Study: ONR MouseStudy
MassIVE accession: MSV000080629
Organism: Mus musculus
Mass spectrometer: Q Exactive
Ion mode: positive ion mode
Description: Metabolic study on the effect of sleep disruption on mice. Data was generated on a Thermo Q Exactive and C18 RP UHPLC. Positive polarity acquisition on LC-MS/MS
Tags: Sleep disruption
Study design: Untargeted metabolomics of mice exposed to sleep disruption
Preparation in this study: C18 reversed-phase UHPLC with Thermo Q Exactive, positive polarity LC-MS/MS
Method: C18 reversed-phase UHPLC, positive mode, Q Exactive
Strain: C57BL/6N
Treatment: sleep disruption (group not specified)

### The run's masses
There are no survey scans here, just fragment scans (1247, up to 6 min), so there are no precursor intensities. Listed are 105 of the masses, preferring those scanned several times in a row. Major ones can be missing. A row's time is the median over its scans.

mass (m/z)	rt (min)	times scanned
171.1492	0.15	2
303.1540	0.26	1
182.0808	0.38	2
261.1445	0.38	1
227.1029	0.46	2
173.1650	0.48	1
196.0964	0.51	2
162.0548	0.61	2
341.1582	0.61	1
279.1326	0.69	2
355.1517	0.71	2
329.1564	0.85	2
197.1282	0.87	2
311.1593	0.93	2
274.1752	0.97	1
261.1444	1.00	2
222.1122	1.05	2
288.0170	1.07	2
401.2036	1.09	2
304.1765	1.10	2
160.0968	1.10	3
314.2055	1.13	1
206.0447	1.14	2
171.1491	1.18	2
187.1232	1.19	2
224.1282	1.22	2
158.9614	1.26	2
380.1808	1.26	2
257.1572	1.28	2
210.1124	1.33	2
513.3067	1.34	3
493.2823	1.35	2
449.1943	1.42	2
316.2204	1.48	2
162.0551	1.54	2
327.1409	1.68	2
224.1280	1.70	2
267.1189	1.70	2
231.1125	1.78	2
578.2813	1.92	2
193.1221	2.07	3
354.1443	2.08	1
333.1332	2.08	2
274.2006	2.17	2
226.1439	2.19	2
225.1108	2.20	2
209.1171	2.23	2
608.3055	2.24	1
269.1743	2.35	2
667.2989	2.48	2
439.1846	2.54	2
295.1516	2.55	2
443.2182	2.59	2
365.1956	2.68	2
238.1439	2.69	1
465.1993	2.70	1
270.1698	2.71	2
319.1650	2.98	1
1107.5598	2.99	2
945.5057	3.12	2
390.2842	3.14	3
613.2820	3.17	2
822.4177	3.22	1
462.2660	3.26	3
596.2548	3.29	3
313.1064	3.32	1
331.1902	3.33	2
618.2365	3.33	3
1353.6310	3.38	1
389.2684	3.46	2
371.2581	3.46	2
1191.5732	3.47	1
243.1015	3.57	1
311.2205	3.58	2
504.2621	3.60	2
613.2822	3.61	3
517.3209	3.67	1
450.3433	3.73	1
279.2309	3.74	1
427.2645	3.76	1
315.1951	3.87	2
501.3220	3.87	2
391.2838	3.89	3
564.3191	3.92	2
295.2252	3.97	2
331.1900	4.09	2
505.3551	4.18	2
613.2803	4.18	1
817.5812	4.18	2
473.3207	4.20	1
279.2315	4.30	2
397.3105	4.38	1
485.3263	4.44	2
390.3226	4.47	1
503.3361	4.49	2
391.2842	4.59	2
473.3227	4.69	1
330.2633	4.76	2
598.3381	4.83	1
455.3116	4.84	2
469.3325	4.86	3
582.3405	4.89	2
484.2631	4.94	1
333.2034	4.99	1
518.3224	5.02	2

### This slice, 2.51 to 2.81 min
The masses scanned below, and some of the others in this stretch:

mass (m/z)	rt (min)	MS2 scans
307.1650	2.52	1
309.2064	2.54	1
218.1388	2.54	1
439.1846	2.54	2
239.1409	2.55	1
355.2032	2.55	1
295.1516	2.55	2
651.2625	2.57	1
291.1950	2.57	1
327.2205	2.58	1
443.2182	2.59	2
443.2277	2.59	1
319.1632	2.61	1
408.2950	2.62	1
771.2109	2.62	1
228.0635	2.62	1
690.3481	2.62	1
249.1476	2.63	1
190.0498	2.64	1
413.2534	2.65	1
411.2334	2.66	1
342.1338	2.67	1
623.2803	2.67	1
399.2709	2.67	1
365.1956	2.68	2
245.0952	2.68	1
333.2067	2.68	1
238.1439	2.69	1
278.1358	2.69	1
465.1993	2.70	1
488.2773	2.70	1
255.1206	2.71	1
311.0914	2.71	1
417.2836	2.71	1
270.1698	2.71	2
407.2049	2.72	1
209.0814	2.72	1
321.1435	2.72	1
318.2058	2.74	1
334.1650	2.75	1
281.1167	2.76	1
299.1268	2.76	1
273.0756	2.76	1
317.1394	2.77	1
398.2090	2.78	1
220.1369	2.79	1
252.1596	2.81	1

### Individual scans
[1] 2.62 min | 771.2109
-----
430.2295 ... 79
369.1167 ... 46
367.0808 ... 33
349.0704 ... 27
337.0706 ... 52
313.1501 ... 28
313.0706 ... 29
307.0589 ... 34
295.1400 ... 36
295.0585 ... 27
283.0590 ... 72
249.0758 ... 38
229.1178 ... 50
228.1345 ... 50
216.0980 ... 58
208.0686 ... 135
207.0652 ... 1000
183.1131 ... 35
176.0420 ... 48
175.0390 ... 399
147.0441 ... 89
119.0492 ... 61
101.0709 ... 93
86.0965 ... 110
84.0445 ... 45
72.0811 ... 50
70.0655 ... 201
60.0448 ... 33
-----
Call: Low-mass fragments fit 101.0709 C4H9N2O+, 86.0965 C5H12N+, 72.0811 C4H10N+, 70.0655 C4H8N+. Commonly read as 70.0655 (proline immonium), though other structures fit. No formula scored well. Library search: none.

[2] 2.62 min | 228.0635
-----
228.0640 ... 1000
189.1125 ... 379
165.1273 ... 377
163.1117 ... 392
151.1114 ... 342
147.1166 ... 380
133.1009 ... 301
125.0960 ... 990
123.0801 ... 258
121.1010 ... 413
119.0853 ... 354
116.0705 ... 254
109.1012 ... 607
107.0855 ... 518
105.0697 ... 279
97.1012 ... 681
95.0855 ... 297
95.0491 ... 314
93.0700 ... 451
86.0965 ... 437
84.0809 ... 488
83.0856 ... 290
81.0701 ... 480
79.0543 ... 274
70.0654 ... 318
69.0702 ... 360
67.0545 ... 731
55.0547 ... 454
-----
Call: Low-mass fragments fit 119.0853 C9H11+, 116.0705 C5H10NO2+, 105.0697 C8H9+, 93.0700 C7H9+, 86.0965 C5H12N+, 84.0809 C5H10N+, 81.0701 C6H9+, 79.0543 C6H7+, 70.0654 C4H8N+, 69.0702 C5H9+, 67.0545 C5H7+, 55.0547 C4H7+. Commonly read as 86.0965 (leucine or isoleucine immonium), 84.0809 (lysine or pipecolate immonium), 70.0654 (proline immonium), though other structures fit. No formula scored well. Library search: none.

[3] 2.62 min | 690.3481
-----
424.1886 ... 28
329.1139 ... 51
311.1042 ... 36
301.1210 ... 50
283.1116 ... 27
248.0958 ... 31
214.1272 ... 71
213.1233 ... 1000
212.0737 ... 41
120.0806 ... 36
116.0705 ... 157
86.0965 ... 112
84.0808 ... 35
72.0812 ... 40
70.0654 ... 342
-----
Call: Low-mass fragments fit 116.0705 C5H10NO2+, 86.0965 C5H12N+, 70.0654 C4H8N+. Commonly read as 70.0654 (proline immonium), though other structures fit. No formula scored well. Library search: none.

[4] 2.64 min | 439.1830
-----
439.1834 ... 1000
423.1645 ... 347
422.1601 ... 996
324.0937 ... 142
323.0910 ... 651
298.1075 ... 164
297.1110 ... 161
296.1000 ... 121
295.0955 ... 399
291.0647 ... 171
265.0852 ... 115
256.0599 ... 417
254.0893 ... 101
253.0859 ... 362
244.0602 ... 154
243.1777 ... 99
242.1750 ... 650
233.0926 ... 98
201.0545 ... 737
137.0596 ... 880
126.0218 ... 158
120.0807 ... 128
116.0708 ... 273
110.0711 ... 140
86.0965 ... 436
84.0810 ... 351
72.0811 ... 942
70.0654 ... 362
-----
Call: Best ion formula, uncertain: C24H27N2O6+. This scan alone may not settle the call. Confidence 0.65.
Fragment ions: m/z 439.1834 C24H27N2O6+ precursor; m/z 422.1601 C24H24NO6+ (loss of NH3); m/z 323.0910 C19H15O5+; m/z 298.1075 C17H16NO4+; m/z 297.1110 C18H17O4+; m/z 295.0955 C18H15O4+; m/z 291.0647 C18H11O4+; m/z 265.0852 C17H13O3+; m/z 256.0599 C14H10NO4+; m/z 253.0859 C16H13O3+; m/z 244.0602 C13H10NO4+; m/z 233.0926 C12H13N2O3+; m/z 201.0545 C12H9O3+; m/z 137.0596 C8H9O2+; m/z 120.0807 C8H10N+; m/z 116.0708 C5H10NO2+; m/z 86.0965 C5H12N+; m/z 84.0810 C5H10N+; m/z 72.0811 C4H10N+; m/z 70.0654 C4H8N+

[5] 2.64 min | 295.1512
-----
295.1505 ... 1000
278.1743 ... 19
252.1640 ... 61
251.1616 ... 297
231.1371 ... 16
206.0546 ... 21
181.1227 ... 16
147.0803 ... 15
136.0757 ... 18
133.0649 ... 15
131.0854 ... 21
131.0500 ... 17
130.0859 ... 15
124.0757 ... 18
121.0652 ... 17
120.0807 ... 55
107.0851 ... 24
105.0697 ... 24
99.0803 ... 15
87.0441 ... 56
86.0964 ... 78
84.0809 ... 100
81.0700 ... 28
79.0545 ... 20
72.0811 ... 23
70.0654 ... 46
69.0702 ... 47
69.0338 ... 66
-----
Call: Losses from the precursor: CO2 to 251.1616. Low-mass fragments fit 131.0854 C10H11+, 120.0807 C8H10N+, 107.0851 C8H11+, 105.0697 C8H9+, 87.0441 C4H7O2+, 86.0964 C5H12N+, 84.0809 C5H10N+, 81.0700 C6H9+, 79.0545 C6H7+, 72.0811 C4H10N+, 70.0654 C4H8N+, 69.0702 C5H9+, 69.0338 C4H5O+. Commonly read as 120.0807 (phenylalanine immonium), 86.0964 (leucine or isoleucine immonium), 84.0809 (lysine or pipecolate immonium), though other structures fit. No formula scored well. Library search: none.

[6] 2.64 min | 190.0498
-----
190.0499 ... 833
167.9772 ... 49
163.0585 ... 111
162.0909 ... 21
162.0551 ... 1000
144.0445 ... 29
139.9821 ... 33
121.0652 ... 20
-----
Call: [M+H]+ of C10H7NO3; best candidate, uncertain: Kynurenic acid, O=C(O)c1cc(=O)c2ccccc2[nH]1. Confidence 0.54.
Fragment ions: m/z 190.0499 C10H8NO3+ precursor; m/z 162.0551 C9H8NO2+ (loss of CO)
Chance of each structure for C10H7NO3 [M+H]+: Kynurenic acid, O=C(O)c1cc(=O)c2ccccc2[nH]1, p=0.54; 8-hydroxy-2-quinolinecarboxylic acid, O=C(O)c1ccc2cccc(O)c2n1, p=0.05; other, p=0.41

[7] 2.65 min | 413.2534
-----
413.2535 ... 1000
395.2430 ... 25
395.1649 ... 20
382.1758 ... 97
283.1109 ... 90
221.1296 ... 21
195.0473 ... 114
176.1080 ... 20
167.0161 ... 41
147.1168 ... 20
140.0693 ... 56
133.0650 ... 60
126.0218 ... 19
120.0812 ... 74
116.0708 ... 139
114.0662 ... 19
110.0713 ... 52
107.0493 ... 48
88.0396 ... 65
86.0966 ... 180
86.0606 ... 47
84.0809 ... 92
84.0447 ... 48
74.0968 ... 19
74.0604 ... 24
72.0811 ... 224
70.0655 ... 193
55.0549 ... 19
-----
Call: Best ion formula, uncertain: C23H33N4O3+. This scan alone may not settle the call. Confidence 0.74.
Fragment ions: m/z 413.2535 C23H33N4O3+ precursor; m/z 395.2430 C23H31N4O2+ (loss of H2O); m/z 221.1296 C12H17N2O2+; m/z 176.1080 C11H14NO+; m/z 147.1168 C11H15+; m/z 140.0693 C5H8N4O+•; m/z 133.0650 C9H9O+; m/z 120.0812 C8H10N+; m/z 116.0708 C5H10NO2+; m/z 114.0662 C4H8N3O+; m/z 110.0713 C5H8N3+; m/z 107.0493 C7H7O+; m/z 88.0396 C3H6NO2+; m/z 86.0966 C5H12N+; m/z 86.0606 C4H8NO+; m/z 84.0809 C5H10N+; m/z 84.0447 C4H6NO+; m/z 74.0968 C4H12N+; m/z 74.0604 C3H8NO+; m/z 72.0811 C4H10N+; m/z 70.0655 C4H8N+; m/z 55.0549 C4H7+

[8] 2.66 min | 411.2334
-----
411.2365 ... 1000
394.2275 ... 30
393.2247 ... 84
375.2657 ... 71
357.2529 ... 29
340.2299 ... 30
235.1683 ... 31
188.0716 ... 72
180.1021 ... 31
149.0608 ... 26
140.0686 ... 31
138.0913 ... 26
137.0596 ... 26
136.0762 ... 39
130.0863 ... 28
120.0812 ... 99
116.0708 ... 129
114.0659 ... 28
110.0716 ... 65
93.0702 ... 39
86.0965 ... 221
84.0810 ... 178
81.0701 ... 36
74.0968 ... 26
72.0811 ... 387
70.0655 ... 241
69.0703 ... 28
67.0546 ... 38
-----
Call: Losses from the precursor: H2O to 393.2247. Candidate ion formulas, none certain: C17H35N2O9+ 0.56. Top candidate: [M+H]+ of C17H34N2O9. Under C17H35N2O9+: fragments: 393.2247 C17H33N2O8+, 235.1683 C15H23O2+, 188.0716 C11H10NO2+, 180.1021 C10H14NO2+, 149.0608 C9H9O2+, 138.0913 C8H12NO+, 137.0596 C8H9O2+, 136.0762 C8H10NO+, 130.0863 C6H12NO2+, 120.0812 C8H10N+, 116.0708 C5H10NO2+, 93.0702 C7H9+, 86.0965 C5H12N+, 84.0810 C5H10N+, 81.0701 C6H9+, 74.0968 C4H12N+, 72.0811 C4H10N+, 70.0655 C4H8N+, 69.0703 C5H9+, 67.0546 C5H7+. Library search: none.

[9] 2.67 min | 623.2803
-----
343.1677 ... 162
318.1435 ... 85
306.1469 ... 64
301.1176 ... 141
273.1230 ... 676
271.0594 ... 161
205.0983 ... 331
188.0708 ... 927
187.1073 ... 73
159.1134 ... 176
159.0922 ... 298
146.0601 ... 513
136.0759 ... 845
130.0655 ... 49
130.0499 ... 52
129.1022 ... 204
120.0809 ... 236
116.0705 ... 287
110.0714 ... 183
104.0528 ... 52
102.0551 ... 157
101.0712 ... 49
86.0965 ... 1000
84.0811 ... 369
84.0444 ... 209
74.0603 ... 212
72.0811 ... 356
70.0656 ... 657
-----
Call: Best ion formula, uncertain: C31H39N6O8+. Confidence 0.76.
Fragment ions: m/z 301.1176 C16H17N2O4+; m/z 273.1230 C15H17N2O3+; m/z 271.0594 C15H11O5+; m/z 205.0983 C11H13N2O2+; m/z 188.0708 C11H10NO2+; m/z 187.1073 C8H15N2O3+; m/z 159.1134 C7H15N2O2+; m/z 159.0922 C10H11N2+; m/z 146.0601 C9H8NO+; m/z 136.0759 C8H10NO+; m/z 130.0655 C9H8N+; m/z 130.0499 C5H8NO3+; m/z 129.1022 C6H13N2O+; m/z 120.0809 C8H10N+; m/z 116.0705 C5H10NO2+; m/z 110.0714 C5H8N3+; m/z 102.0551 C4H8NO2+; m/z 101.0712 C4H9N2O+; m/z 86.0965 C5H12N+; m/z 84.0811 C5H10N+; m/z 84.0444 C4H6NO+; m/z 74.0603 C3H8NO+; m/z 72.0811 C4H10N+; m/z 70.0656 C4H8N+

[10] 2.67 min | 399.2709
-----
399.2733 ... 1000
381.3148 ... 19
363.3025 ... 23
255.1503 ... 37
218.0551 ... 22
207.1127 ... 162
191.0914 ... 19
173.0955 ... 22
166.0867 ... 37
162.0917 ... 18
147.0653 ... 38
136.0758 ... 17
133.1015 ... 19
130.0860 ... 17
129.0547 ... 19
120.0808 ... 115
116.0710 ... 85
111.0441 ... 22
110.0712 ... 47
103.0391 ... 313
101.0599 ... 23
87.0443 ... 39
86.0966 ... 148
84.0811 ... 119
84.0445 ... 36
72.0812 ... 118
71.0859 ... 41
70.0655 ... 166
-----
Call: Low-mass fragments fit 133.1015 C10H13+, 120.0808 C8H10N+, 116.0710 C5H10NO2+, 103.0391 C4H7O3+, 87.0443 C4H7O2+, 86.0966 C5H12N+, 84.0811 C5H10N+, 84.0445 C4H6NO+, 72.0812 C4H10N+, 71.0859 C5H11+, 70.0655 C4H8N+. Commonly read as 120.0808 (phenylalanine immonium), 86.0966 (leucine or isoleucine immonium), 84.0811 (lysine or pipecolate immonium), though other structures fit. No formula scored well. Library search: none.

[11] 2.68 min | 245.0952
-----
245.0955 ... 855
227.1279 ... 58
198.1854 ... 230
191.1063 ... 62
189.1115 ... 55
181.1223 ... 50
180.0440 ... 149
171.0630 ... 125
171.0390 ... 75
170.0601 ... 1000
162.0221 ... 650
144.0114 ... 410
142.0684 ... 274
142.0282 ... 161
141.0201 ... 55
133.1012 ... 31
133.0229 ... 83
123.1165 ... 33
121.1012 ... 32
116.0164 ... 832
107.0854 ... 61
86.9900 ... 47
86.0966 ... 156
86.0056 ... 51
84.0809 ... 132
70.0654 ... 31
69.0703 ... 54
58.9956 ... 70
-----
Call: Likely formula C10H16N2O3S ([M+H]+, ion C10H17N2O3S+). Confidence 0.81. Class: Carboxylic acids and derivatives. This scan alone may not settle the call.
Fragment ions: m/z 245.0955 C10H17N2O3S+ precursor; m/z 162.0221 C5H8NO3S+ (loss of C5H9N); m/z 144.0114 C5H6NO2S+; m/z 142.0684 C7H12NS+; m/z 116.0164 C4H6NOS+; m/z 107.0854 C8H11+; m/z 86.9900 C3H3OS+; m/z 86.0966 C5H12N+; m/z 86.0056 C3H4NS+; m/z 84.0809 C5H10N+; m/z 69.0703 C5H9+; m/z 58.9956 C2H3S+

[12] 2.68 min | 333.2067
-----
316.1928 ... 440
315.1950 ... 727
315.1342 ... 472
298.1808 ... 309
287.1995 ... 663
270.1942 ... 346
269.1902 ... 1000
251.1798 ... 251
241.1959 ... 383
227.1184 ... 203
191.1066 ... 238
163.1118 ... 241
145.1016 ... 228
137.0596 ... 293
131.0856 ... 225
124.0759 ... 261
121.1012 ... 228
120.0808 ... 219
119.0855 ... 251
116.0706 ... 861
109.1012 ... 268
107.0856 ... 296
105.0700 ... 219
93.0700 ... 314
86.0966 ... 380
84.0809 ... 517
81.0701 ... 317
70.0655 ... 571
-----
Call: Losses from the precursor: CH2O2 + H2O to 269.1902. Low-mass fragments fit 145.1016 C11H13+, 131.0856 C10H11+, 120.0808 C8H10N+, 119.0855 C9H11+, 116.0706 C5H10NO2+, 109.1012 C8H13+, 107.0856 C8H11+, 105.0700 C8H9+, 93.0700 C7H9+, 86.0966 C5H12N+, 84.0809 C5H10N+, 81.0701 C6H9+, 70.0655 C4H8N+. Commonly read as 120.0808 (phenylalanine immonium), 86.0966 (leucine or isoleucine immonium), 84.0809 (lysine or pipecolate immonium), though other structures fit. No formula scored well. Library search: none.

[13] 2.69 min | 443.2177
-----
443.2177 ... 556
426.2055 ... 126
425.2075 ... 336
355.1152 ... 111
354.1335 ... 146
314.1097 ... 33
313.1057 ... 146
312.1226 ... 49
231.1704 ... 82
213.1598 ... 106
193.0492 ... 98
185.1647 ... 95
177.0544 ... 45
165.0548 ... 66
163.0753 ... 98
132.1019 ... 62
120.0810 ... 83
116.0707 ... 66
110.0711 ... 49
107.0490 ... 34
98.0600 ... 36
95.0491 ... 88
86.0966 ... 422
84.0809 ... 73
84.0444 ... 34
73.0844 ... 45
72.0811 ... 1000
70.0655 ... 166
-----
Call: Best ion formula, uncertain: C24H31N2O6+. Confidence 0.66.
Fragment ions: m/z 443.2177 C24H31N2O6+ precursor; m/z 425.2075 C24H29N2O5+ (loss of H2O); m/z 354.1335 C20H20NO5+ (loss of C4H11NO); m/z 313.1057 C18H17O5+; m/z 312.1226 C18H18NO4+; m/z 231.1704 C11H23N2O3+; m/z 213.1598 C11H21N2O2+; m/z 193.0492 C10H9O4+; m/z 185.1647 C10H21N2O+; m/z 177.0544 C10H9O3+; m/z 165.0548 C9H9O3+; m/z 163.0753 C10H11O2+; m/z 132.1019 C6H14NO2+; m/z 120.0810 C8H10N+; m/z 116.0707 C5H10NO2+; m/z 95.0491 C6H7O+; m/z 86.0966 C5H12N+; m/z 84.0809 C5H10N+; m/z 72.0811 C4H10N+; m/z 70.0655 C4H8N+

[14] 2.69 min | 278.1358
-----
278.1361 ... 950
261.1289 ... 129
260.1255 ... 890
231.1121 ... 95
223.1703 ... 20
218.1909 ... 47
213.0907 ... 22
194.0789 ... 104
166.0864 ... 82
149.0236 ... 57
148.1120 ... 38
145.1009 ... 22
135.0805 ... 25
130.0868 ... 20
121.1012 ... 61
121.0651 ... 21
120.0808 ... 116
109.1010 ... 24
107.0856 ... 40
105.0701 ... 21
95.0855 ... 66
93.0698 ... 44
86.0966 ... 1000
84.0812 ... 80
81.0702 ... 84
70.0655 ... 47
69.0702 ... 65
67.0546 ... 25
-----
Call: Likely formula C13H21NO4 ([M+Na]+, ion C13H21NNaO4+). Confidence 0.77.
Fragment ions: m/z 278.1361 C13H21NNaO4+ precursor; m/z 260.1255 C13H19NNaO3+ (loss of H2O); m/z 194.0789 C8H13NNaO3+ (loss of C5H8O); m/z 166.0864 C9H12NO2+; m/z 149.0236 C8H5O3+; m/z 120.0808 C8H10N+; m/z 107.0856 C8H11+; m/z 95.0855 C7H11+; m/z 93.0698 C7H9+; m/z 86.0966 C5H12N+; m/z 84.0812 C5H10N+; m/z 81.0702 C6H9+; m/z 70.0655 C4H8N+; m/z 69.0702 C5H9+

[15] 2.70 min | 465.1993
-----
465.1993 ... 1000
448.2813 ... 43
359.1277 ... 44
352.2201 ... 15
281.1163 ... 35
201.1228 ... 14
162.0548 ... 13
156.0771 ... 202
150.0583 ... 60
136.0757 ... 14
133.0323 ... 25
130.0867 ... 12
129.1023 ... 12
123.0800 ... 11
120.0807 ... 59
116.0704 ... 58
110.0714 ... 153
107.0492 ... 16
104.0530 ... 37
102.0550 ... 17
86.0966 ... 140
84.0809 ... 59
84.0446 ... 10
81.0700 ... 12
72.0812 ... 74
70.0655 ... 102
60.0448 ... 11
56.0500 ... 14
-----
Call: Best ion formula, uncertain: C24H30N2NaO6+. This ion alone may not settle the call. Confidence 0.89.
Fragment ions: m/z 465.1993 C24H30N2NaO6+ precursor; m/z 201.1228 C9H17N2O3+; m/z 162.0548 C9H8NO2+; m/z 136.0757 C8H10NO+; m/z 130.0867 C6H12NO2+; m/z 129.1023 C6H13N2O+; m/z 123.0800 C8H11O+; m/z 120.0807 C8H10N+; m/z 116.0704 C5H10NO2+; m/z 107.0492 C7H7O+; m/z 102.0550 C4H8NO2+; m/z 86.0966 C5H12N+; m/z 84.0809 C5H10N+; m/z 84.0446 C4H6NO+; m/z 81.0700 C6H9+; m/z 72.0812 C4H10N+; m/z 70.0655 C4H8N+; m/z 60.0448 C2H6NO+; m/z 56.0500 C3H6N+

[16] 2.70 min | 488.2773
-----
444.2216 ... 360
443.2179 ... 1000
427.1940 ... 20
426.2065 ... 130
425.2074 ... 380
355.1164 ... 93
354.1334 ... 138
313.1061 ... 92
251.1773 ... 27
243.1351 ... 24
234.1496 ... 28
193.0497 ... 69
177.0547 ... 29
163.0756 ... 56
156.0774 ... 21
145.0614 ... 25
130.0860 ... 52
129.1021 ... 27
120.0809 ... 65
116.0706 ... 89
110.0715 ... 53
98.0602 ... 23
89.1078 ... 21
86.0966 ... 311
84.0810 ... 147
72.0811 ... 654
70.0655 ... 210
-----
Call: Losses from the precursor: C2H7N to 443.2179. Low-mass fragments fit 120.0809 C8H10N+, 116.0706 C5H10NO2+, 86.0966 C5H12N+, 84.0810 C5H10N+, 72.0811 C4H10N+, 70.0655 C4H8N+. Commonly read as 86.0966 (leucine or isoleucine immonium), 70.0655 (proline immonium), though other structures fit. No formula scored well. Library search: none.

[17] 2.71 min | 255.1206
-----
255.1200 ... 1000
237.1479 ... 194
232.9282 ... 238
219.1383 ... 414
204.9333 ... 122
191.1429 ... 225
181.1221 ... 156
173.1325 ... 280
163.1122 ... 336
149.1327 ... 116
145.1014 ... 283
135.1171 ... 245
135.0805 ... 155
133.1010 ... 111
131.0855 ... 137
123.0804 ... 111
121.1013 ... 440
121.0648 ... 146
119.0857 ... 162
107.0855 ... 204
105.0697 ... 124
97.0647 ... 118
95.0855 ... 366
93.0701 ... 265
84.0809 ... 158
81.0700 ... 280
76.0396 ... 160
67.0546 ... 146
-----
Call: Low-mass fragments fit 145.1014 C11H13+, 133.1010 C10H13+, 131.0855 C10H11+, 119.0857 C9H11+, 107.0855 C8H11+, 105.0697 C8H9+, 95.0855 C7H11+, 93.0701 C7H9+, 84.0809 C5H10N+, 81.0700 C6H9+, 76.0396 C2H6NO2+, 67.0546 C5H7+. Commonly read as 84.0809 (lysine or pipecolate immonium), though other structures fit. No formula scored well. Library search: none.

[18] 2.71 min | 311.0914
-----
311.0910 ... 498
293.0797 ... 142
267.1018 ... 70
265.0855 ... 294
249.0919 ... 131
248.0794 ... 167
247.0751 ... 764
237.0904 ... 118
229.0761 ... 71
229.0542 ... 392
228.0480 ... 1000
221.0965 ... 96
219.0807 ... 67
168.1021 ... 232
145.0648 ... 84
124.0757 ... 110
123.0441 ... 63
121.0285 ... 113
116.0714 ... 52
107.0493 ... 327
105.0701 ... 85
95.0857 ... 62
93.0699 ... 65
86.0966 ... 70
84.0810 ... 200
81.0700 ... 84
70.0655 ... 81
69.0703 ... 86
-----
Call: Losses from the precursor: H2O to 293.0797, CH2O2 to 265.0855, CH2O2 + H2O to 247.0751, C2H2O3 to 237.0904. Low-mass fragments fit 116.0714 C5H10NO2+, 105.0701 C8H9+, 95.0857 C7H11+, 93.0699 C7H9+, 86.0966 C5H12N+, 84.0810 C5H10N+, 81.0700 C6H9+, 70.0655 C4H8N+, 69.0703 C5H9+. Commonly read as 84.0810 (lysine or pipecolate immonium), though other structures fit. No formula scored well. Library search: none.

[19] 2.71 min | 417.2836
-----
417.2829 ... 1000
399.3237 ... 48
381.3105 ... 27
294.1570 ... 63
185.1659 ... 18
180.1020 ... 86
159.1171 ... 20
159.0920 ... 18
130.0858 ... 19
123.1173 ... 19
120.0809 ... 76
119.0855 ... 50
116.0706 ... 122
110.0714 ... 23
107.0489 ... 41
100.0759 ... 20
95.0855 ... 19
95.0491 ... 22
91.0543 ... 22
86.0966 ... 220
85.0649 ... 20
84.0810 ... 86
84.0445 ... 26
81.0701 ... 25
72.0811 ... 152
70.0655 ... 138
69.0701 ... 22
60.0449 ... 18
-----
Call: Low-mass fragments fit 159.1171 C12H15+, 123.1173 C9H15+, 120.0809 C8H10N+, 119.0855 C9H11+, 116.0706 C5H10NO2+, 95.0855 C7H11+, 91.0543 C7H7+, 86.0966 C5H12N+, 84.0810 C5H10N+, 84.0445 C4H6NO+, 81.0701 C6H9+, 72.0811 C4H10N+, 70.0655 C4H8N+, 69.0701 C5H9+, 60.0449 C2H6NO+. Commonly read as 120.0809 (phenylalanine immonium), 86.0966 (leucine or isoleucine immonium), 84.0810 (lysine or pipecolate immonium), though other structures fit. No formula scored well. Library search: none.

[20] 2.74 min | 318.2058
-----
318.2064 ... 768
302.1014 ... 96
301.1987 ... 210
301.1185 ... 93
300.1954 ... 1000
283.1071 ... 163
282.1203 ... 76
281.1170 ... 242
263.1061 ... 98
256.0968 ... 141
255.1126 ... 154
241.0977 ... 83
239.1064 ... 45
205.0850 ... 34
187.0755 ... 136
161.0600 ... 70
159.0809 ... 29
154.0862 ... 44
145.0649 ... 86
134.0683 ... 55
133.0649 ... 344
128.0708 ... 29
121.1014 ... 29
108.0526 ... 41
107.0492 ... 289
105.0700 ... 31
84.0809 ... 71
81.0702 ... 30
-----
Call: Best ion formula, uncertain: C19H28NO3+. Confidence 0.62.
Fragment ions: m/z 318.2064 C19H28NO3+ precursor; m/z 300.1954 C19H26NO2+ (loss of H2O); m/z 187.0755 C12H11O2+; m/z 161.0600 C10H9O2+; m/z 154.0862 C8H12NO2+; m/z 145.0649 C10H9O+; m/z 133.0649 C9H9O+; m/z 107.0492 C7H7O+; m/z 84.0809 C5H10N+

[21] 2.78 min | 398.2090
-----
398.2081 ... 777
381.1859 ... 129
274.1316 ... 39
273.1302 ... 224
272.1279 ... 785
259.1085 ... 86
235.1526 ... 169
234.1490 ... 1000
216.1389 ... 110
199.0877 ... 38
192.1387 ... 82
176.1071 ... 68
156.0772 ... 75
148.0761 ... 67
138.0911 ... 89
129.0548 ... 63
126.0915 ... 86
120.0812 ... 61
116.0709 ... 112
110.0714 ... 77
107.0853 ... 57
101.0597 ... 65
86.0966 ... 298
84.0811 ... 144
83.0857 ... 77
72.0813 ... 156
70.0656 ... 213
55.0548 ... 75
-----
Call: Candidate ion formulas, none certain: C19H32N3O4S+ 0.59; C22H28N3O4+ 0.20. Top candidate: [M+H]+ of C19H31N3O4S. Under C19H32N3O4S+: peaks explained: 381.1859 C19H29N2O4S+, 272.1279 C16H18NO3+, 234.1490 C14H20NO2+, 216.1389 C14H18NO+, 192.1387 C12H18NO+, 176.1071 C11H14NO+, 156.0772 C6H10N3O2+, 148.0761 C9H10NO+, 138.0911 C8H12NO+, 129.0548 C6H9O3+, 126.0915 C7H12NO+, 120.0812 C8H10N+, 116.0709 C5H10NO2+, 110.0714 C5H8N3+, 107.0853 C8H11+, 101.0597 C5H9O2+, 86.0966 C5H12N+, 84.0811 C5H10N+, 83.0857 C6H11+, 72.0813 C4H10N+, 70.0656 C4H8N+, 55.0548 C4H7+. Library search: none.

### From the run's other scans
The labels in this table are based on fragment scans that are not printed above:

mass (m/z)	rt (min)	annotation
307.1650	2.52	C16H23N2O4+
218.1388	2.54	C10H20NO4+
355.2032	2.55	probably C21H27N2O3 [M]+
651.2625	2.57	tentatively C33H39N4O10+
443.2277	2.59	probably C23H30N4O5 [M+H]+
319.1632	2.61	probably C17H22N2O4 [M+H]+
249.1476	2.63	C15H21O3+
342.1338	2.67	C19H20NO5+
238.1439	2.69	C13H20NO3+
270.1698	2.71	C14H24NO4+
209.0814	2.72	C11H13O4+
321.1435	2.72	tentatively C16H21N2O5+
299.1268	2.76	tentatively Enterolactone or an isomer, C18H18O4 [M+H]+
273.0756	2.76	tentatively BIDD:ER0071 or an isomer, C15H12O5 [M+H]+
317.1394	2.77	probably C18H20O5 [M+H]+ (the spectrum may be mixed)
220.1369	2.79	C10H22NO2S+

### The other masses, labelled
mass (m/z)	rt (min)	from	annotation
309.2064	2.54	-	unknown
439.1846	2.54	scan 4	tentatively C24H27N2O6+
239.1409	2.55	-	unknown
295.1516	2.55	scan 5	unknown
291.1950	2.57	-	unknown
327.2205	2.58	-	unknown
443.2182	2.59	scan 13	tentatively C24H31N2O6+
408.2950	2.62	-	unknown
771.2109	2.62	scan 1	unknown
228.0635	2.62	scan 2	unknown
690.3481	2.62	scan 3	unknown
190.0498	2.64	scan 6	tentatively Kynurenic acid, C10H7NO3 [M+H]+
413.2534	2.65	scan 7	tentatively C23H33N4O3+
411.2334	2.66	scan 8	unknown
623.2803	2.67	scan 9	tentatively C31H39N6O8+
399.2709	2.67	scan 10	unknown
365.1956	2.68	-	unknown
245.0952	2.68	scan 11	probably C10H16N2O3S [M+H]+
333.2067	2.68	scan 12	unknown
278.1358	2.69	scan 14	probably C13H21NO4 [M+Na]+
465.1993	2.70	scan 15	tentatively C24H30N2NaO6+
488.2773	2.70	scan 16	unknown
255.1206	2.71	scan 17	unknown
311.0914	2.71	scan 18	unknown
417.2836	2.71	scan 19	unknown
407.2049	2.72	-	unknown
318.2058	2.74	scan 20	tentatively C19H28NO3+
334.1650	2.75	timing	probably [M+NH4]+ of the molecule that gives 317.1394 (C18H20O5)
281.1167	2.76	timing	probably [M+H-H2O]+ of the molecule that gives 299.1268 (tentatively Enterolactone or an isomer)
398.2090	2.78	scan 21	unknown
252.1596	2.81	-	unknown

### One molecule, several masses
- At 2.76 min, 2 masses probably come from one molecule, tentatively Enterolactone or an isomer (C18H18O4): 299.1268 [M+H]+ and 281.1167 [M+H-H2O]+.
- At 2.77 min, 2 masses probably come from one molecule, C18H20O5: 317.1394 [M+H]+ and 334.1650 [M+NH4]+.